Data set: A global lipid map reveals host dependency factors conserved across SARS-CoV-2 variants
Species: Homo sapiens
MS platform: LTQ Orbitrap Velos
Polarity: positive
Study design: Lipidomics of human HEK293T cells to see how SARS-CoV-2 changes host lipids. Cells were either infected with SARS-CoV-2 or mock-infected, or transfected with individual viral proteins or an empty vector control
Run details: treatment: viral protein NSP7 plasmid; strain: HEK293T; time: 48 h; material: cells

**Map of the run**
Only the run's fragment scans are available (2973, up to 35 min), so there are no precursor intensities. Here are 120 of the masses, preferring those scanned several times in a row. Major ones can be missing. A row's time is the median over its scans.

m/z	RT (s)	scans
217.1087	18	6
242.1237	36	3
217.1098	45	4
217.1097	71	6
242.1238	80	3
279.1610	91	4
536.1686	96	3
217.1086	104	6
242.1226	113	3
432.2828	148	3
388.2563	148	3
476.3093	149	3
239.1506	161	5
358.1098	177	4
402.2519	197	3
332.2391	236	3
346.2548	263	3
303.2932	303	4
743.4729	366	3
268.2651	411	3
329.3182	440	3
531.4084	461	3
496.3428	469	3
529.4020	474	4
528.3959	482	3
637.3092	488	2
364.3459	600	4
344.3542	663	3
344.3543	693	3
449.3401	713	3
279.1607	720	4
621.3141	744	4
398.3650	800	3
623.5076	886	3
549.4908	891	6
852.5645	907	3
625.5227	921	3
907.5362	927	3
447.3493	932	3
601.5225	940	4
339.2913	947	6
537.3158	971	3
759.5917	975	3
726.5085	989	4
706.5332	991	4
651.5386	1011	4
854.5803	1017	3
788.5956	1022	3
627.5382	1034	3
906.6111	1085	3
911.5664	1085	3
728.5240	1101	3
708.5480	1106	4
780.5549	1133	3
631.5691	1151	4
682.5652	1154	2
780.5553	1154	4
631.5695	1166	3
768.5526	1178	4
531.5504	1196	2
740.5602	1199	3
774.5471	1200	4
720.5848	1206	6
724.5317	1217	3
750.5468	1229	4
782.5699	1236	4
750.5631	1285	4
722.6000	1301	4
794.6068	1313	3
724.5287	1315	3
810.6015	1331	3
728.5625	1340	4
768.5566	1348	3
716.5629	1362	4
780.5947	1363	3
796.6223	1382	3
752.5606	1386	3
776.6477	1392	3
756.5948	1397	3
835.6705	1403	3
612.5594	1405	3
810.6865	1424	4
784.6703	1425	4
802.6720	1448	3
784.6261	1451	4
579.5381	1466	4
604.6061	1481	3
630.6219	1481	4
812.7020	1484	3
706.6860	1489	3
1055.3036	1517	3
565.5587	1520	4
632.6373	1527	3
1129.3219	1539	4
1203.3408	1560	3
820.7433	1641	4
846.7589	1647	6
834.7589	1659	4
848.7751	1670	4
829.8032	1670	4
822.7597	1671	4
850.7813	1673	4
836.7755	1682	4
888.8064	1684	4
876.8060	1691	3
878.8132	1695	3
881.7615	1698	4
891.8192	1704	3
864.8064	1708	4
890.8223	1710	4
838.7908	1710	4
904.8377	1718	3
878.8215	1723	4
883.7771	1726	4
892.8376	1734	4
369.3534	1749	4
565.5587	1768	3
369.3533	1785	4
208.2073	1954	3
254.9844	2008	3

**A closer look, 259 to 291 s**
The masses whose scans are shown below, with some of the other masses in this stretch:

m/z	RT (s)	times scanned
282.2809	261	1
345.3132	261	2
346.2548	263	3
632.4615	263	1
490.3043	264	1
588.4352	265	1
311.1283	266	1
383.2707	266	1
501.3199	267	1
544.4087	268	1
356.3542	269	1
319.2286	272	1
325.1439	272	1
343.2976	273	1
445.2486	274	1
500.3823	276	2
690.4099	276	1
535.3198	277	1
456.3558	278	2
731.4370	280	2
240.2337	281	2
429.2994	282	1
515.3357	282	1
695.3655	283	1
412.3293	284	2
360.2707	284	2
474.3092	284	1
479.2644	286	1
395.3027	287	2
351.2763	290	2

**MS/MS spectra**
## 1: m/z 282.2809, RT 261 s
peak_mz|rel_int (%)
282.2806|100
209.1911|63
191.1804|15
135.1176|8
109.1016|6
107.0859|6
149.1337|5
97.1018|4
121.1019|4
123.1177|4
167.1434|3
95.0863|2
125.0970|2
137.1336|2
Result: Best ion formula, uncertain: C18H36NO+.
Peak assignments: m/z 97.1018 C7H13+ | m/z 107.0859 C8H11+ | m/z 109.1016 C8H13+ | m/z 121.1019 C9H13+ | m/z 123.1177 C9H15+ | m/z 135.1176 C10H15+ | m/z 149.1337 C11H17+ | m/z 167.1434 C11H19O+ | m/z 209.1911 C14H25O+ | m/z 282.2806 precursor

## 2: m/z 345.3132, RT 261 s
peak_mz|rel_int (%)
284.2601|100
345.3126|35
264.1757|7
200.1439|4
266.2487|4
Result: Best ion formula, uncertain: C19H41N2O3+.
Candidates for C19H40N2O3 [M+H]+, with the chance of each: C[N+](C)([O-])CCCNC(=O)CCCCCCCCCCCCCO (in silico), p=13% | something else, p=87%
Peak assignments: m/z 284.2601 C17H34NO2+ | m/z 345.3126 precursor

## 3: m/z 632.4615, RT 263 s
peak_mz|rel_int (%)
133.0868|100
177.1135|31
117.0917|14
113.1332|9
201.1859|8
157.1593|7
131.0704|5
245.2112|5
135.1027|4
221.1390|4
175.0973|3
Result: Tentatively CCCCCCCCOCCOCCOCCOCCOCCOCCOCCOCCOCCOCCOCCO (C30H62O12, [M+NH4]+).
Candidates for C30H62O12 [M+NH4]+, with the chance of each: CCCCCCCCOCCOCCOCCOCCOCCOCCOCCOCCOCCOCCOCCO, p=65% | something else, p=35%
Peak assignments: m/z 113.1332 C8H17+ | m/z 117.0917 C6H13O2+ | m/z 131.0704 C6H11O3+ | m/z 133.0868 C6H13O3+ | m/z 135.1027 C6H15O3+ | m/z 157.1593 C10H21O+ | m/z 177.1135 C8H17O4+ | m/z 201.1859 C12H25O2+

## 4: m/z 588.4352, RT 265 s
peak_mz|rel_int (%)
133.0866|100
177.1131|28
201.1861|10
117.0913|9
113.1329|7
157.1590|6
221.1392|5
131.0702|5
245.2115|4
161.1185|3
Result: Tentatively CCCCCCCCOCCOCCOCCOCCOCCOCCOCCOCCOCCOCCO (C28H58O11, [M+NH4]+). Class: Organooxygen compounds.
Candidates for C28H58O11 [M+NH4]+, with the chance of each: CCCCCCCCOCCOCCOCCOCCOCCOCCOCCOCCOCCOCCO, p=60% | CCCCC(CC)COCCOCCOCCOCCOCCOCCOCCOCCOCCOCCO, p=5% | something else, p=35%
Peak assignments: m/z 113.1329 C8H17+ | m/z 117.0913 C6H13O2+ | m/z 131.0702 C6H11O3+ | m/z 133.0866 C6H13O3+ | m/z 157.1590 C10H21O+ | m/z 177.1131 C8H17O4+ | m/z 201.1861 C12H25O2+ | m/z 221.1392 C10H21O5+

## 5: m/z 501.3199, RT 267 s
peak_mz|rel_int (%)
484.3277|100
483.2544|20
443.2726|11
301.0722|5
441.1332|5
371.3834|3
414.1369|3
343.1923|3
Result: Best ion formula, uncertain: C25H45N2O8+. This ion alone may not settle the call. Some main peaks are unassigned, so the spectrum may be mixed.

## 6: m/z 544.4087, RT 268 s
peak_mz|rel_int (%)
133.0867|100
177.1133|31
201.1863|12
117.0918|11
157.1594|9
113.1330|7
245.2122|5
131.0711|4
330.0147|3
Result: Tentatively CCCCCCCCOCCOCCOCCOCCOCCOCCOCCOCCOCCO (C26H54O10, [M+NH4]+). Class: Organooxygen compounds.
Candidates for C26H54O10 [M+NH4]+, with the chance of each: CCCCCCCCOCCOCCOCCOCCOCCOCCOCCOCCOCCO, p=55% | CCCCC(CC)COCCOCCOCCOCCOCCOCCOCCOCCOCCO, p=6% | something else, p=39%
Peak assignments: m/z 113.1330 C8H17+ | m/z 117.0918 C6H13O2+ | m/z 131.0711 C6H11O3+ | m/z 133.0867 C6H13O3+ | m/z 157.1594 C10H21O+ | m/z 177.1133 C8H17O4+ | m/z 201.1863 C12H25O2+ | m/z 245.2122 C14H29O3+

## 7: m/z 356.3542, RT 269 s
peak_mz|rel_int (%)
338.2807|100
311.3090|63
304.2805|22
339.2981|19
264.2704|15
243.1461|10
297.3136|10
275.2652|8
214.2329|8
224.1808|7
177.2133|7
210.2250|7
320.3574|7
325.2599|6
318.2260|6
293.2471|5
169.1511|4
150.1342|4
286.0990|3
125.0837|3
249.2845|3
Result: Best ion formula, uncertain: C22H46NO2+. Some main peaks are unassigned, so the spectrum may be mixed.

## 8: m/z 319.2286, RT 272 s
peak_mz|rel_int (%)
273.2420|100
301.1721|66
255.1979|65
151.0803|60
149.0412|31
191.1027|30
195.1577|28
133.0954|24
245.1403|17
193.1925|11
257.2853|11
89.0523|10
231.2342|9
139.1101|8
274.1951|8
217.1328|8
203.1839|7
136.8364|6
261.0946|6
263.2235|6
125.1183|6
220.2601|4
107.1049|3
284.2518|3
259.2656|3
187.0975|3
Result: Best ion formula, uncertain: C20H31O3+. Some main peaks are unassigned, so the spectrum may be mixed.

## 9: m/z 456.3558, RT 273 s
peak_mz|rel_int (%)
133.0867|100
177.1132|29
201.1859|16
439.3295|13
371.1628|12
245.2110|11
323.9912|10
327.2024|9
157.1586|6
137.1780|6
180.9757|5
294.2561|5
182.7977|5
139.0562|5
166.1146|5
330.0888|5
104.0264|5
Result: Likely formula C22H46O8 ([M+NH4]+, ion C22H50NO8+). Class: Organooxygen compounds.
Peak assignments: m/z 133.0867 C6H13O3+ | m/z 177.1132 C8H17O4+ | m/z 201.1859 C12H25O2+ | m/z 327.2024 C14H31O8+ | m/z 439.3295 C22H47O8+

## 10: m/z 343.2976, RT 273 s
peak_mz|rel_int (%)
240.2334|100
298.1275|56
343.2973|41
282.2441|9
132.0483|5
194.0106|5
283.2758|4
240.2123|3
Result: The ion is C19H39N2O3+.
Peak assignments: m/z 240.2334 C15H30NO+ | m/z 282.2441 C17H32NO2+ | m/z 283.2758 C17H35N2O+ | m/z 343.2973 precursor

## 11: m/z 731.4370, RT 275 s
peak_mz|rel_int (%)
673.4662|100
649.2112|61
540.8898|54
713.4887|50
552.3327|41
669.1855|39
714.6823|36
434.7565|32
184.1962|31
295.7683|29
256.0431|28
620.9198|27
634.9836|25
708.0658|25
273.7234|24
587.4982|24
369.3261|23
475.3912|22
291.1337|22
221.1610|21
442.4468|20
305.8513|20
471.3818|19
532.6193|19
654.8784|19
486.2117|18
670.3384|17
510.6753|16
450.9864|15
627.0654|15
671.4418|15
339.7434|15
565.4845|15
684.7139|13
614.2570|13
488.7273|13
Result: Best ion formula, uncertain: C36H63N2O13+. This ion alone may not settle the call. Some main peaks are unassigned, so the spectrum may be mixed.

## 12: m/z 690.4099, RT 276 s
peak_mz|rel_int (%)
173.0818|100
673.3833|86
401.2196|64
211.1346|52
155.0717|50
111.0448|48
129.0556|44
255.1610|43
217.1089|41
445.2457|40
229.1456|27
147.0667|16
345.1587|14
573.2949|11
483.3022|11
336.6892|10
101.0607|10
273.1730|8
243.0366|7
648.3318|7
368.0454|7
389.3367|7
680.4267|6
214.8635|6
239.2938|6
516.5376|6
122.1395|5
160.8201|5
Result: Likely formula C34H56O13 ([M+NH4]+, ion C34H60NO13+).
Peak assignments: m/z 101.0607 C5H9O2+ | m/z 111.0448 C6H7O2+ | m/z 129.0556 C6H9O3+ | m/z 147.0667 C6H11O4+ | m/z 155.0717 C8H11O3+ | m/z 173.0818 C8H13O4+ | m/z 211.1346 C12H19O3+ | m/z 217.1089 C10H17O5+ | m/z 229.1456 C12H21O4+ | m/z 243.0366 C6H11O10+ | m/z 255.1610 C14H23O4+ | m/z 345.1587 C19H23NO5+• | m/z 401.2196 C20H33O8+ | m/z 445.2457 C22H37O9+ | m/z 573.2949 C28H45O12+ | m/z 673.3833 C34H57O13+

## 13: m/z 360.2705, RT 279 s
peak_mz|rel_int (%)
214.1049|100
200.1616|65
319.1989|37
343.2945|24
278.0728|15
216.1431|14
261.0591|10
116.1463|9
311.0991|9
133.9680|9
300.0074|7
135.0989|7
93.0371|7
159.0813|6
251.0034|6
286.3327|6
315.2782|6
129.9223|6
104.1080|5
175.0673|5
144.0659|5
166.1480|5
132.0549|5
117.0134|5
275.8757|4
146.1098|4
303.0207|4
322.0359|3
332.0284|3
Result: Small ions: 144.0659 C6H10NO3+, 104.1080 C5H14NO+. No confident formula. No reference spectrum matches.

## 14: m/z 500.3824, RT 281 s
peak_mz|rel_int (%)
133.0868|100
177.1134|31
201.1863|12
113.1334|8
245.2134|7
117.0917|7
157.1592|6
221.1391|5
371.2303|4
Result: Likely formula C24H50O9 ([M+NH4]+, ion C24H54NO9+). Class: Organooxygen compounds.
Candidates for C24H50O9 [M+NH4]+, with the chance of each: CCCCCCCCOCCOCCOCCOCCOCCOCCOCCOCCO, p=47% | CCCCC(CC)COCCOCCOCCOCCOCCOCCOCCOCCO, p=9% | something else, p=44%
Peak assignments: m/z 113.1334 C8H17+ | m/z 117.0917 C6H13O2+ | m/z 133.0868 C6H13O3+ | m/z 157.1592 C10H21O+ | m/z 177.1134 C8H17O4+ | m/z 201.1863 C12H25O2+ | m/z 221.1391 C10H21O5+ | m/z 245.2134 C14H29O3+ | m/z 371.2303 C16H35O9+

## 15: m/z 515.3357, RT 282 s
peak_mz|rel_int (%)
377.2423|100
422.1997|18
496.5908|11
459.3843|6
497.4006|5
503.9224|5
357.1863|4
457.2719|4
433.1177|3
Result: The ion is C26H47N2O8+. This ion alone may not settle the call.

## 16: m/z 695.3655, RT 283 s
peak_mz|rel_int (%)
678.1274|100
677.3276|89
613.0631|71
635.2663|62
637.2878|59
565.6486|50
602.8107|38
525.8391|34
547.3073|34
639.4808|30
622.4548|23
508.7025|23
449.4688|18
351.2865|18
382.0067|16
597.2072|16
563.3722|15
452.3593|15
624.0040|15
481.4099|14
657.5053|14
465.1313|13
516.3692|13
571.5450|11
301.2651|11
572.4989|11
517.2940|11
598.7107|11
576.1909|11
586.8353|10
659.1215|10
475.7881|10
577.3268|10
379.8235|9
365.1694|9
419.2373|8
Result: Best ion formula, uncertain: C34H56NaO13+. This ion alone may not settle the call.

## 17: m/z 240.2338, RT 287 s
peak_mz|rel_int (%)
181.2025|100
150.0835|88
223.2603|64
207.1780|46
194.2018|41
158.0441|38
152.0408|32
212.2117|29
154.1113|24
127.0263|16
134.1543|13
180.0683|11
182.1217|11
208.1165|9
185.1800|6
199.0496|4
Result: Best ion formula, uncertain: C15H30NO+. This scan alone may not settle the call. Some main peaks are unassigned, so the spectrum may be mixed.

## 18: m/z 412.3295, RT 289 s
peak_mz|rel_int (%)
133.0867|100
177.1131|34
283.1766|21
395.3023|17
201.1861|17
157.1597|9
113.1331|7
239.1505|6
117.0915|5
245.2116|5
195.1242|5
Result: Tentatively CCCCCCCCOCCOCCOCCOCCOCCOCCO (C20H42O7, [M+NH4]+). Class: Organooxygen compounds.
Candidates for C20H42O7 [M+NH4]+, with the chance of each: CCCCCCCCOCCOCCOCCOCCOCCOCCO, p=54% | something else, p=46%
Peak assignments: m/z 113.1331 C8H17+ | m/z 117.0915 C6H13O2+ | m/z 133.0867 C6H13O3+ | m/z 157.1597 C10H21O+ | m/z 177.1131 C8H17O4+ | m/z 195.1242 C8H19O5+ | m/z 201.1861 C12H25O2+ | m/z 239.1505 C10H23O6+ | m/z 283.1766 C12H27O7+ | m/z 395.3023 C20H43O7+

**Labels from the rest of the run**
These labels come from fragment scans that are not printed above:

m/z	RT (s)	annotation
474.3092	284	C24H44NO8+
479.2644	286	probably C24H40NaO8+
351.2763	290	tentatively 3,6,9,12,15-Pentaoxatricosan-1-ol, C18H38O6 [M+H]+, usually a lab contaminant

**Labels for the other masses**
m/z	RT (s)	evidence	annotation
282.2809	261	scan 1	tentatively C18H36NO+
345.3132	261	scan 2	tentatively C19H41N2O3+
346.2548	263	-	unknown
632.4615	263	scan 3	tentatively CCCCCCCCOCCOCCOCCOCCOCCOCCOCCOCCOCCOCCOCCO, C30H62O12 [M+NH4]+, usually a lab contaminant
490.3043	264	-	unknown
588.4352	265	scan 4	tentatively CCCCCCCCOCCOCCOCCOCCOCCOCCOCCOCCOCCOCCO, C28H58O11 [M+NH4]+, usually a lab contaminant
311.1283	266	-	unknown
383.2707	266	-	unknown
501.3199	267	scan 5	tentatively C25H45N2O8+ (the spectrum may be mixed)
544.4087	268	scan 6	tentatively CCCCCCCCOCCOCCOCCOCCOCCOCCOCCOCCOCCO, C26H54O10 [M+NH4]+, usually a lab contaminant
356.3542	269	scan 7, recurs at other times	tentatively C22H46NO2+ (the spectrum may be mixed) (perhaps background, or a peak's tail)
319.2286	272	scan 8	tentatively C20H31O3+ (the spectrum may be mixed)
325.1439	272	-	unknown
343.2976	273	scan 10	C19H39N2O3+
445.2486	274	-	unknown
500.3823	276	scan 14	probably C24H50O9 [M+NH4]+, in a PEG-type series, so probably a contaminant
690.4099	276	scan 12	probably C34H56O13 [M+NH4]+
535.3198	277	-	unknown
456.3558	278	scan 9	probably C22H46O8 [M+NH4]+, in a PEG-type series, so probably a contaminant
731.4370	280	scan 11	tentatively C36H63N2O13+ (the spectrum may be mixed)
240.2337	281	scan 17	tentatively C15H30NO+ (the spectrum may be mixed)
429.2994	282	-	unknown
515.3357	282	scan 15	probably C26H47N2O8+
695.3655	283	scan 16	tentatively C34H56NaO13+
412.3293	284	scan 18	tentatively CCCCCCCCOCCOCCOCCOCCOCCOCCO, C20H42O7 [M+NH4]+, usually a lab contaminant
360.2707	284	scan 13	unknown
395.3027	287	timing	probably [M+H]+ of the molecule that gives 412.3293 (tentatively CCCCCCCCOCCOCCOCCOCCOCCOCCO), usually a lab contaminant

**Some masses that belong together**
- At 284 s, 2 masses probably come from one molecule, tentatively CCCCCCCCOCCOCCOCCOCCOCCOCCO (C20H42O7), usually a lab contaminant: 412.3293 [M+NH4]+ and 395.3027 [M+H]+.